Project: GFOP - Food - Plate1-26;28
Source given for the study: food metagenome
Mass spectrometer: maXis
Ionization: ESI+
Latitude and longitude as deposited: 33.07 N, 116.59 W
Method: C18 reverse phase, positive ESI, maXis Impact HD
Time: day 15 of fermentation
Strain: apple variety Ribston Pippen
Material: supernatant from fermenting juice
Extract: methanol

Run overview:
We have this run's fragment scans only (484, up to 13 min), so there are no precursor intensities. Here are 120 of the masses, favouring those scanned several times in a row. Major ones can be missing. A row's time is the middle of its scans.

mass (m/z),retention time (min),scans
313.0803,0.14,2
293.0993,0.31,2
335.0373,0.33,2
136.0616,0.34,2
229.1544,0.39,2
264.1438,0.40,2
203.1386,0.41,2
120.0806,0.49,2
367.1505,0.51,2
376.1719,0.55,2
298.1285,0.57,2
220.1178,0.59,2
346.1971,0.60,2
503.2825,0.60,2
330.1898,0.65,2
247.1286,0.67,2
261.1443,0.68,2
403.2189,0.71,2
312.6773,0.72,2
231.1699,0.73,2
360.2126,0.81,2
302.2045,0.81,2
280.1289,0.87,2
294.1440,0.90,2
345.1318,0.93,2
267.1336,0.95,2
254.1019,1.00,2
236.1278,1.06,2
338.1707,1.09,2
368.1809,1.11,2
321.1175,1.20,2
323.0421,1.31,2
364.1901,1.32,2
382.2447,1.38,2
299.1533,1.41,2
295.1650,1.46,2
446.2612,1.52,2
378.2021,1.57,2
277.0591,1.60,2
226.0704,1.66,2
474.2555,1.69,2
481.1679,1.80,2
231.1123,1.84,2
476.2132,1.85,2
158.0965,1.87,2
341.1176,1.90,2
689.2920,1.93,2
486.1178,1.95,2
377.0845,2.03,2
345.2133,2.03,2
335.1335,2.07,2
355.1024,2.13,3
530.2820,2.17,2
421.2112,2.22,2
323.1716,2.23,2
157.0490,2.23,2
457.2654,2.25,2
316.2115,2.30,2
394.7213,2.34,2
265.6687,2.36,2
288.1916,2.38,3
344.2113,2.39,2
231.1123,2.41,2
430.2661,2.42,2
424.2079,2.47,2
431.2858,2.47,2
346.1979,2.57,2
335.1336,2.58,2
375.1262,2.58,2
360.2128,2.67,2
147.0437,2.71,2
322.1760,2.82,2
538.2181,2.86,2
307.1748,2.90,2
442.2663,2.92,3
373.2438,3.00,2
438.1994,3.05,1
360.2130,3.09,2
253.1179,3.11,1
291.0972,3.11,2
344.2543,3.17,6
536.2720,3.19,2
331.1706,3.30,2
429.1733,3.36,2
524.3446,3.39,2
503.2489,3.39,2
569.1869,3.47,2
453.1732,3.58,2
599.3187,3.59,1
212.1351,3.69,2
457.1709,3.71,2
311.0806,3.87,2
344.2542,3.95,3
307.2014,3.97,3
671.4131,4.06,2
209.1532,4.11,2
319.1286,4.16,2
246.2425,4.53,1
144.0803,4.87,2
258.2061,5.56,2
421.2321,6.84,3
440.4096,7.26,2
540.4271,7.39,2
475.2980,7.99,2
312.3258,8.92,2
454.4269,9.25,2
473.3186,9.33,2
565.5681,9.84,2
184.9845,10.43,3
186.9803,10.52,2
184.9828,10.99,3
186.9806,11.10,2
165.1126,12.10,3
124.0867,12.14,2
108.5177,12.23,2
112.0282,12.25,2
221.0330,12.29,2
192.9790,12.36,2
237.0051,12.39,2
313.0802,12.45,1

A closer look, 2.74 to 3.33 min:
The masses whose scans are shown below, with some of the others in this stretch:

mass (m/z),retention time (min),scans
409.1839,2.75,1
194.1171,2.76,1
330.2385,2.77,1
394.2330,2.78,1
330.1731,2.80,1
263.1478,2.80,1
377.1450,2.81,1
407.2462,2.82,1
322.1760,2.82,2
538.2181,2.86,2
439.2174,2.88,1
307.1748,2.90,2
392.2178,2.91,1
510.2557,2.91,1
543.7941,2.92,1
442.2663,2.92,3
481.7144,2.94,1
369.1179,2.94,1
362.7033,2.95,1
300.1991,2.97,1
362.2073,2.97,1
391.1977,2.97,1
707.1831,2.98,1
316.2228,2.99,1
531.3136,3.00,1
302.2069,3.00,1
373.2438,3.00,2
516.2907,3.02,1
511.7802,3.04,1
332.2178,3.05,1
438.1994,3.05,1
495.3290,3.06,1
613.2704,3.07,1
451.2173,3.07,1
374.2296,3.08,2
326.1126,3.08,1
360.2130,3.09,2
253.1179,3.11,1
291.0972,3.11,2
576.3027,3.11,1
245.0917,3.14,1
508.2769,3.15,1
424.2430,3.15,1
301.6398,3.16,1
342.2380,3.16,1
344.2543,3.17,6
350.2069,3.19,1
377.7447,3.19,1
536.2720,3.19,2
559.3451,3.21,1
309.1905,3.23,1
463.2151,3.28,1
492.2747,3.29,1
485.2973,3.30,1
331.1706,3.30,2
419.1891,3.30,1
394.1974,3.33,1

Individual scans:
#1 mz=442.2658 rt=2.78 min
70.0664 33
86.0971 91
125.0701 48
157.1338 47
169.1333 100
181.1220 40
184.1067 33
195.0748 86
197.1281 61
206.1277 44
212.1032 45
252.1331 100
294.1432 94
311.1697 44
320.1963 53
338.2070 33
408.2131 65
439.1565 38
C20H36N5O6+; most likely C20H35N5O6 as [M+H]+. No structure assigned. Confidence 0.96.
Ranked candidates for C20H35N5O6 [M+H]+:
CC(C)CC(NC(=O)C(NC(=O)C1CCCN1C(=O)C(N)CC(N)=O)C(C)C)C(=O)O (in silico), p=0.05
CCC(C)C(NC(=O)C(NC(=O)C1CCCN1C(=O)C(N)CC(N)=O)C(C)C)C(=O)O (in silico), p=0.05
something else, p=0.90
Peak formulas, by exact mass:
338.2070 = C17H28N3O4+
320.1963 = C17H26N3O3+
311.1697 = C14H23N4O4+
294.1432 = C14H20N3O4+
252.1331 = C12H18N3O3+
212.1032 = C9H14N3O3+
206.1277 = C11H16N3O+
197.1281 = C10H17N2O2+
195.0748 = C7H9N5O2+•
181.1220 = C11H17O2+
169.1333 = C9H17N2O+
157.1338 = C8H17N2O+
125.0701 = C6H9N2O+
86.0971 = C5H12N+

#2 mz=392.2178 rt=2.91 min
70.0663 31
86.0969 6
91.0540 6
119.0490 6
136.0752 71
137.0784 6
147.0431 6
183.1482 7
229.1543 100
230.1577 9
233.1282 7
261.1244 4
[M+H]+ of C20H29N3O5; a weak lead is Tyr-Pro-Ile, CCC(C)C(NC(=O)C1CCCN1C(=O)C(N)Cc1ccc(O)cc1)C(=O)O or something close to it. Confidence 0.52.
Ranked candidates for C20H29N3O5 [M+H]+:
Tyr-Pro-Ile, CCC(C)C(NC(=O)C1CCCN1C(=O)C(N)Cc1ccc(O)cc1)C(=O)O, p=0.11
something else, p=0.89
Peak formulas, by exact mass:
261.1244 = C14H17N2O3+
233.1282 = C13H17N2O2+
229.1543 = C11H21N2O3+
183.1482 = C10H19N2O+
147.0431 = C9H7O2+
136.0752 = C8H10NO+
119.0490 = C8H7O+
91.0540 = C7H7+
86.0969 = C5H12N+

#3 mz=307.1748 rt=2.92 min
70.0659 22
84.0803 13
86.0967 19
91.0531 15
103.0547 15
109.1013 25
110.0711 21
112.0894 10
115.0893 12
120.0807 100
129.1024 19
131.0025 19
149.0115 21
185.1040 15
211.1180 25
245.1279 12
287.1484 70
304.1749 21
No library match. Formula: undetermined. Low-mass fragments fit 129.1024 C6H13N2O+, 109.1013 C8H13+, 103.0547 C8H7+, 86.0967 C5H12N+, 84.0803 C5H10N+, 70.0659 C4H8N+. Possible markers: 86.0967 (leucine or isoleucine immonium), 70.0659 (proline immonium).

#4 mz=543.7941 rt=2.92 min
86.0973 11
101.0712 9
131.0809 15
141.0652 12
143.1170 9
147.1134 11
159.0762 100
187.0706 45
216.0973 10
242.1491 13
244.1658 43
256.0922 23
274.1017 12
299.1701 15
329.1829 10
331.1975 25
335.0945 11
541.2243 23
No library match. Formula: undetermined. Low-mass fragments fit 159.0762 C6H11N2O3+, 141.0652 C6H9N2O2+, 131.0809 C5H11N2O2+, 101.0712 C4H9N2O+.

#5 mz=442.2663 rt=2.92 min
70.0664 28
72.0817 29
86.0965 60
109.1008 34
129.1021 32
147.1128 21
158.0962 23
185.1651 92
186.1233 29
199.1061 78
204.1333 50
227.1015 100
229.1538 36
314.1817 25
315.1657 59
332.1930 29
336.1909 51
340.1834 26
C20H36N5O6+; most likely C20H35N5O6 as [M+H]+. No structure assigned. This scan alone may not settle the call. Confidence 0.87.
Peak formulas, by exact mass:
336.1909 = C17H26N3O4+
332.1930 = C13H26N5O5+
315.1657 = C13H23N4O5+
314.1817 = C13H24N5O4+
229.1538 = C11H21N2O3+
227.1015 = C10H15N2O4+
204.1333 = C8H18N3O3+
199.1061 = C7H13N5O2+•
186.1233 = C8H16N3O2+
185.1651 = C10H21N2O+
158.0962 = C11H12N+
147.1128 = C6H15N2O2+
129.1021 = C6H13N2O+
109.1008 = C8H13+
86.0965 = C5H12N+
72.0817 = C4H10N+

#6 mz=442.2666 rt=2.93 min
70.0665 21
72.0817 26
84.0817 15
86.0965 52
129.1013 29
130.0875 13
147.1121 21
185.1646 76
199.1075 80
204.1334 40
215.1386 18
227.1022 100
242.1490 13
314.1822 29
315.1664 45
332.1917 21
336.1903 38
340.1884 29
C20H36N5O6+; most likely C20H35N5O6 as [M+H]+. No structure assigned. This scan alone may not settle the call. Confidence 0.84.
Peak formulas, by exact mass:
336.1903 = C17H26N3O4+
332.1917 = C13H26N5O5+
315.1664 = C13H23N4O5+
314.1822 = C13H24N5O4+
242.1490 = C11H20N3O3+
227.1022 = C10H15N2O4+
215.1386 = C10H19N2O3+
204.1334 = C8H18N3O3+
199.1075 = C9H15N2O3+
185.1646 = C10H21N2O+
147.1121 = C6H15N2O2+
129.1013 = C6H13N2O+
86.0965 = C5H12N+
84.0817 = C5H10N+
72.0817 = C4H10N+

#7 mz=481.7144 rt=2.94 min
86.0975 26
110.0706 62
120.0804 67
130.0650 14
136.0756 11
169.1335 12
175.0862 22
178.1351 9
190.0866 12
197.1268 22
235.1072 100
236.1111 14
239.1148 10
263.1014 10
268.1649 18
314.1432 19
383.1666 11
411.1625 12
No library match. Formula: undetermined. Low-mass fragments fit 130.0650 C9H8N+, 110.0706 C5H8N3+. Possible markers: 110.0706 (histidine immonium).

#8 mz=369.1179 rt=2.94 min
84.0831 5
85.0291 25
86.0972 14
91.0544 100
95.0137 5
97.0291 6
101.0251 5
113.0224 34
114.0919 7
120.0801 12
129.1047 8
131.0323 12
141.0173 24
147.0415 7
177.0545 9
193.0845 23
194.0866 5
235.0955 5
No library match. Formula: undetermined. Losses from the precursor: C6H8O6 to 193.0845. Low-mass fragments fit 114.0919 C6H12NO+, 113.0224 C5H5O3+, 97.0291 C5H5O2+, 91.0544 C7H7+, 86.0972 C5H12N+, 85.0291 C4H5O2+. Possible markers: 91.0544 (benzyl or tropylium).

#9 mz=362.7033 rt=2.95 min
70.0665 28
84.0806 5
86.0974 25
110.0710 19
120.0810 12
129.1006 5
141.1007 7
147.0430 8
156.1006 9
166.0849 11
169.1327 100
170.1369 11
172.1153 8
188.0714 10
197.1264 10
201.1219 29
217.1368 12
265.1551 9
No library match. Formula: undetermined. Low-mass fragments fit 110.0710 C5H8N3+, 84.0806 C5H10N+. Possible markers: 110.0710 (histidine immonium).

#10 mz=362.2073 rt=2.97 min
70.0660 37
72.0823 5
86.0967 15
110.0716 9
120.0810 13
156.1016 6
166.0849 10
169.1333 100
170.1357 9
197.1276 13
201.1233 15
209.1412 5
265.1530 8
[M+H]+ of C19H27N3O4; a weak lead is Pro-Val-Phe, CC(C)C(NC(=O)C1CCCN1)C(=O)NC(Cc1ccccc1)C(=O)O or something close to it. Confidence 0.52.
Peak formulas, by exact mass:
265.1530 = C14H21N2O3+ (C5H7NO lost)
201.1233 = C9H17N2O3+
197.1276 = C10H17N2O2+
169.1333 = C9H17N2O+
156.1016 = C8H14NO2+
110.0716 = C5H8N3+
86.0967 = C5H12N+
70.0660 = C4H8N+

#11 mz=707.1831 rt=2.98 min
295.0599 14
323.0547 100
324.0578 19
Ion formula probably C32H35O18+. Confidence 0.80.
Peak formulas, by exact mass:
323.0547 = C18H11O6+
295.0599 = C17H11O5+

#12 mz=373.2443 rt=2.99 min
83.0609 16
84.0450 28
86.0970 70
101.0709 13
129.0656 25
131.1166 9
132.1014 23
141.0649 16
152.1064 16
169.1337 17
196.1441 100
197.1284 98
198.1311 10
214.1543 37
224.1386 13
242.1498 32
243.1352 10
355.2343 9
C17H33N4O5+; most likely C17H32N4O5 as [M+H]+. No structure assigned. Confidence 0.98.
Ranked candidates for C17H32N4O5 [M+H]+:
Gln-Ile-Leu, CCC(C)C(NC(=O)C(N)CCC(N)=O)C(=O)NC(CC(C)C)C(=O)O, p=0.13
Gln-Leu-Leu, CC(C)CC(NC(=O)C(CC(C)C)NC(=O)C(N)CCC(N)=O)C(=O)O, p=0.12
Gln-Leu-Ile, CCC(C)C(NC(=O)C(CC(C)C)NC(=O)C(N)CCC(N)=O)C(=O)O, p=0.08
Gln-Ile-Ile, CCC(C)C(NC(=O)C(NC(=O)C(N)CCC(N)=O)C(C)CC)C(=O)O, p=0.06
something else, p=0.61
Peak formulas, by exact mass:
355.2343 = C17H31N4O4+ (H2O lost)
242.1498 = C11H20N3O3+
224.1386 = C11H18N3O2+
214.1543 = C10H20N3O2+
197.1284 = C10H17N2O2+
196.1441 = C10H18N3O+
169.1337 = C9H17N2O+
152.1064 = C9H14NO+
141.0649 = C6H9N2O2+
132.1014 = C6H14NO2+
129.0656 = C5H9N2O2+
101.0709 = C4H9N2O+
86.0970 = C5H12N+
84.0450 = C4H6NO+
83.0609 = C4H7N2+

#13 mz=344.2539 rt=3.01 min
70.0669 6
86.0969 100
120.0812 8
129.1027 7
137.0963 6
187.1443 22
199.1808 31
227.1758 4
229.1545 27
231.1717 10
C17H34N3O4+; most likely C17H33N3O4 as [M+H]+. No structure assigned. Confidence 0.96.
Ranked candidates for C17H33N3O4 [M+H]+:
Leu-Leu-Val, CC(C)CC(N)C(=O)NC(CC(C)C)C(=O)NC(C(=O)O)C(C)C, p=0.08
Ile-Leu-Val, CCC(C)C(N)C(=O)NC(CC(C)C)C(=O)NC(C(=O)O)C(C)C, p=0.04
something else, p=0.88
Peak formulas, by exact mass:
229.1545 = C11H21N2O3+
227.1758 = C12H23N2O2+
199.1808 = C11H23N2O+
187.1443 = C9H19N2O2+
137.0963 = C9H13O+
129.1027 = C6H13N2O+
86.0969 = C5H12N+

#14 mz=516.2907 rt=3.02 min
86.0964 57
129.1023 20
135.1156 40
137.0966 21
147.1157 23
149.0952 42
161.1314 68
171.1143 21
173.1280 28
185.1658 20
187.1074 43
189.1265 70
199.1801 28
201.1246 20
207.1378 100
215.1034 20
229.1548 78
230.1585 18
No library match. Formula: undetermined. Low-mass fragments fit 161.1314 C12H17+, 137.0966 C9H13O+, 129.1023 C6H13N2O+, 86.0964 C5H12N+. Possible markers: 86.0964 (leucine or isoleucine immonium).

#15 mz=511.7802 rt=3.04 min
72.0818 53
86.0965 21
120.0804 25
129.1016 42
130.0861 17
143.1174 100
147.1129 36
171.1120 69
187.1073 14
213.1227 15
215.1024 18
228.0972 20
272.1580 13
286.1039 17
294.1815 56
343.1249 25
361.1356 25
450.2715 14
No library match. Formula: undetermined. Low-mass fragments fit 147.1129 C6H15N2O2+, 86.0965 C5H12N+. Possible markers: 86.0965 (leucine or isoleucine immonium).

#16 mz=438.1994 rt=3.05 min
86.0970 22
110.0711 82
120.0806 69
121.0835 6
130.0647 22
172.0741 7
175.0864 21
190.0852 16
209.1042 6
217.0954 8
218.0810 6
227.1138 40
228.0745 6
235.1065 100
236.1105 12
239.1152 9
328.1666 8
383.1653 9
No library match. Formula: undetermined. Low-mass fragments fit 130.0647 C9H8N+, 86.0970 C5H12N+. Possible markers: 130.0647 (indole methylene), 86.0970 (leucine or isoleucine immonium).

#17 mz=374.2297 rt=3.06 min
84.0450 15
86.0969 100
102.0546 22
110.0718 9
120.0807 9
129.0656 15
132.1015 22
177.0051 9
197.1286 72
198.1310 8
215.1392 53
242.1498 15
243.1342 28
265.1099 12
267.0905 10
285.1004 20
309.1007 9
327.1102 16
Ion formula probably C17H32N3O6+. This scan alone may not settle the call. Confidence 0.69.
Ranked candidates for C17H31N3O6 [M+H]+:
Leu-Glu-Ile, CCC(C)C(NC(=O)C(CCC(=O)O)NC(=O)C(N)CC(C)C)C(=O)O, p=0.08
Ile-Glu-Ile, CCC(C)C(N)C(=O)NC(CCC(=O)O)C(=O)NC(C(=O)O)C(C)CC, p=0.07
Leu-Glu-Leu, CC(C)CC(N)C(=O)NC(CCC(=O)O)C(=O)NC(CC(C)C)C(=O)O, p=0.06
Ile-Glu-Leu, CCC(C)C(N)C(=O)NC(CCC(=O)O)C(=O)NC(CC(C)C)C(=O)O, p=0.05
something else, p=0.74
Peak formulas, by exact mass:
243.1342 = C11H19N2O4+
242.1498 = C11H20N3O3+
215.1392 = C10H19N2O3+
197.1286 = C10H17N2O2+
132.1015 = C6H14NO2+
129.0656 = C5H9N2O2+
110.0718 = C5H8N3+
102.0546 = C4H8NO2+
86.0969 = C5H12N+
84.0450 = C4H6NO+

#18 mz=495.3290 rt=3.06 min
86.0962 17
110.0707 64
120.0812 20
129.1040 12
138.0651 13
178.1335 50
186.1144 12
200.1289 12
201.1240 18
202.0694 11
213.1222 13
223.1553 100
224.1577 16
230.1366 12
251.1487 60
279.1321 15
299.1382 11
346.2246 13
C24H43N6O5+; most likely C24H42N6O5 as [M+H]+. No structure assigned. This scan alone may not settle the call. Confidence 0.77.
Peak formulas, by exact mass:
251.1487 = C12H19N4O2+
223.1553 = C11H19N4O+
213.1222 = C10H17N2O3+
202.0694 = C6H10N4O4+•
201.1240 = C9H17N2O3+
200.1289 = C10H18NO3+
186.1144 = C12H14N2+•
178.1335 = C10H16N3+
110.0707 = C5H8N3+
86.0962 = C5H12N+

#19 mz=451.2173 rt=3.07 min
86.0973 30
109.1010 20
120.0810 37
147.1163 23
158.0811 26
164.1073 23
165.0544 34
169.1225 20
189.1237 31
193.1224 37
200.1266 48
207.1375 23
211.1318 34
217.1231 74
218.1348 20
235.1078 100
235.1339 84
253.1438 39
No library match. Formula: undetermined. Low-mass fragments fit 169.1225 C10H17O2+, 164.1073 C10H14NO+, 158.0811 C7H12NO3+, 147.1163 C11H15+, 109.1010 C8H13+, 86.0973 C5H12N+. Possible markers: 86.0973 (leucine or isoleucine immonium).

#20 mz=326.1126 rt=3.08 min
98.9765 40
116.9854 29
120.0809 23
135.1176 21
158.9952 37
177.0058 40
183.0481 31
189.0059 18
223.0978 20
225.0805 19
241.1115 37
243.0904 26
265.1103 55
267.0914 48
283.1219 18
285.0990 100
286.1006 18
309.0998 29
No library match. Formula: undetermined. Low-mass fragments fit 135.1176 C10H15+.

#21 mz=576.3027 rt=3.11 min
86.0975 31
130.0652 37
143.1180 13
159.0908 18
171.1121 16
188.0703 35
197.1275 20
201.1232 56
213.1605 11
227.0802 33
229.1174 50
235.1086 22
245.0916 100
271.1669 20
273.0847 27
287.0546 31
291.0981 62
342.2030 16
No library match. Formula: undetermined. Low-mass fragments fit 159.0908 C10H11N2+, 143.1180 C7H15N2O+, 130.0652 C9H8N+. Possible markers: 159.0908 (tryptophan immonium), 130.0652 (indole methylene).

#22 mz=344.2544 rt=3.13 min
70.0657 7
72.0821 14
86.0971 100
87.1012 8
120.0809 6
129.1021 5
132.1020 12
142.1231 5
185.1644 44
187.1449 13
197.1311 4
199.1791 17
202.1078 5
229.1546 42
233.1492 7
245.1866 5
C17H34N3O4+; most likely C17H33N3O4 as [M+H]+. No structure assigned. Confidence 0.91.
Ranked candidates for C17H33N3O4 [M+H]+:
Val-Ile-Ile, CCC(C)C(NC(=O)C(NC(=O)C(N)C(C)C)C(C)CC)C(=O)O, p=0.06
Val-Ile-Leu, CCC(C)C(NC(=O)C(N)C(C)C)C(=O)NC(CC(C)C)C(=O)O, p=0.04
Val-Leu-Ile, CCC(C)C(NC(=O)C(CC(C)C)NC(=O)C(N)C(C)C)C(=O)O, p=0.03
something else, p=0.87
Peak formulas, by exact mass:
245.1866 = C12H25N2O3+ (C5H9NO lost)
233.1492 = C10H21N2O4+
229.1546 = C11H21N2O3+
202.1078 = C9H16NO4+
187.1449 = C9H19N2O2+
185.1644 = C10H21N2O+
142.1231 = C8H16NO+
132.1020 = C6H14NO2+
129.1021 = C6H13N2O+
86.0971 = C5H12N+
70.0657 = C4H8N+

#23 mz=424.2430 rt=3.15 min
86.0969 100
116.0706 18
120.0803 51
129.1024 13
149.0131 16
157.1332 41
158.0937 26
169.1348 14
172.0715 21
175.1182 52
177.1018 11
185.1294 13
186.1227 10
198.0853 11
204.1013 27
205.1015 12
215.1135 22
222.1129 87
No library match. Formula: undetermined. Low-mass fragments fit 129.1024 C6H13N2O+, 116.0706 C5H10NO2+, 86.0969 C5H12N+. Possible markers: 86.0969 (leucine or isoleucine immonium).

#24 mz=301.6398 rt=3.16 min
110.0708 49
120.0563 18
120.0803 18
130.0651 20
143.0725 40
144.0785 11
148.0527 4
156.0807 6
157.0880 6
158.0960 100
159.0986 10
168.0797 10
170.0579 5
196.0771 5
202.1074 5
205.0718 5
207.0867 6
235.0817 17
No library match. Formula: undetermined.

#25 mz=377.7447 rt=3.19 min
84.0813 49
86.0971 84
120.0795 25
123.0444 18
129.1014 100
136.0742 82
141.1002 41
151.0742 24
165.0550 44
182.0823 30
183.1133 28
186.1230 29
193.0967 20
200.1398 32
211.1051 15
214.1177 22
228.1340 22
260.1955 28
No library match. Formula: undetermined. Low-mass fragments fit 123.0444 C7H7O2+, 86.0971 C5H12N+, 84.0813 C5H10N+. Possible markers: 86.0971 (leucine or isoleucine immonium), 84.0813 (lysine or pipecolate immonium).

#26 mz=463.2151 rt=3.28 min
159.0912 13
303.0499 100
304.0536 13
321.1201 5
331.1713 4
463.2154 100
Ion formula C19H36NaO11+; adduct and structure open. This scan alone may not settle the call. Some main peaks are unassigned, so the spectrum may be mixed.

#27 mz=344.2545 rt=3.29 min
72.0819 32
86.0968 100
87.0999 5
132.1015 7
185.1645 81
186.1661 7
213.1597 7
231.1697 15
C17H34N3O4+; most likely C17H33N3O4 as [M+H]+. No structure assigned. Confidence 0.99.
Ranked candidates for C17H33N3O4 [M+H]+:
Val-Ile-Ile, CCC(C)C(NC(=O)C(NC(=O)C(N)C(C)C)C(C)CC)C(=O)O, p=0.06
Val-Ile-Leu, CCC(C)C(NC(=O)C(N)C(C)C)C(=O)NC(CC(C)C)C(=O)O, p=0.04
Val-Leu-Ile, CCC(C)C(NC(=O)C(CC(C)C)NC(=O)C(N)C(C)C)C(=O)O, p=0.03
something else, p=0.87
Peak formulas, by exact mass:
231.1697 = C11H23N2O3+
213.1597 = C11H21N2O2+
185.1645 = C10H21N2O+
132.1015 = C6H14NO2+
86.0968 = C5H12N+

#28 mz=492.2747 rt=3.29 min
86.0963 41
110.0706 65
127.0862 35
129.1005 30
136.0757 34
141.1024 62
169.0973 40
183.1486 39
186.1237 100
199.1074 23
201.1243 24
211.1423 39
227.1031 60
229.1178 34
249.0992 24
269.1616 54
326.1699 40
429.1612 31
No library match. Formula: undetermined. Low-mass fragments fit 141.1024 C7H13N2O+, 136.0757 C8H10NO+, 110.0706 C5H8N3+, 86.0963 C5H12N+. Possible markers: 136.0757 (tyrosine immonium), 110.0706 (histidine immonium), 86.0963 (leucine or isoleucine immonium).

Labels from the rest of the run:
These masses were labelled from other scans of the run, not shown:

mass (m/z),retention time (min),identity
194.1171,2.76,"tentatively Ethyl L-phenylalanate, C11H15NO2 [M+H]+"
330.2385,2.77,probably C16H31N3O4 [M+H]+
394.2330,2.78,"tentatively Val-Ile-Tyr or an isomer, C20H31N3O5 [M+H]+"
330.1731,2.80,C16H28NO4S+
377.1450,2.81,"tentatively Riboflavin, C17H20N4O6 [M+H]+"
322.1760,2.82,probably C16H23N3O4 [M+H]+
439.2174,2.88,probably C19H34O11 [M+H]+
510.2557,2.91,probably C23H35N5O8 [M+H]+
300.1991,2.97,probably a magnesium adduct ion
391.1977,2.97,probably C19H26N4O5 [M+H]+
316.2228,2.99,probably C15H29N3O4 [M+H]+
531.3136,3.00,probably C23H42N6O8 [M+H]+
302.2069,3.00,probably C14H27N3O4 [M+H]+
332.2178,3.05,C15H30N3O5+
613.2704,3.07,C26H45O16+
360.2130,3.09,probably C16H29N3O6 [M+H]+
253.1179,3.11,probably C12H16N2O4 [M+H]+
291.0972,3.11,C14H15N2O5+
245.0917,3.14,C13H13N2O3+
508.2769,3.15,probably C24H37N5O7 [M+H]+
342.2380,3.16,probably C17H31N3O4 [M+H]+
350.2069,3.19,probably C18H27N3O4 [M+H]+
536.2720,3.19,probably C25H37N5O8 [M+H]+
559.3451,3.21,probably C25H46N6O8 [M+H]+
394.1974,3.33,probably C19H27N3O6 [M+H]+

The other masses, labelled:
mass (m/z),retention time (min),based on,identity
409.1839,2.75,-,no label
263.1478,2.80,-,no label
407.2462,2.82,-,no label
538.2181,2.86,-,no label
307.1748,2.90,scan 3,no label
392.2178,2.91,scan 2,"tentatively Tyr-Pro-Ile or an isomer, C20H29N3O5 [M+H]+"
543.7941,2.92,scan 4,no label
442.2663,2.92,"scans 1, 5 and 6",probably C20H35N5O6 [M+H]+
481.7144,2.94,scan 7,no label
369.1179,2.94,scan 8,no label
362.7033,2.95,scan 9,no label
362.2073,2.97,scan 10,"tentatively Pro-Val-Phe or an isomer, C19H27N3O4 [M+H]+"
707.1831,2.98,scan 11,tentatively C32H35O18+
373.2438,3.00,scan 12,probably C17H32N4O5 [M+H]+
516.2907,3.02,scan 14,no label
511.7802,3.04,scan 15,no label
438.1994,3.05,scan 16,no label
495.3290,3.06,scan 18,probably C24H42N6O5 [M+H]+
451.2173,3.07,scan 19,no label
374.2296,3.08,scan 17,tentatively C17H32N3O6+
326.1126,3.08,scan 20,no label
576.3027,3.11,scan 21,no label
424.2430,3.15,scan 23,no label
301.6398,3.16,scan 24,no label
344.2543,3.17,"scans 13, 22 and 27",probably C17H33N3O4 [M+H]+
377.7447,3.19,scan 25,no label
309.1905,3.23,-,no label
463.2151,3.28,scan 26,probably C19H36NaO11+ (the spectrum may be mixed)
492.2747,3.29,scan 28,no label
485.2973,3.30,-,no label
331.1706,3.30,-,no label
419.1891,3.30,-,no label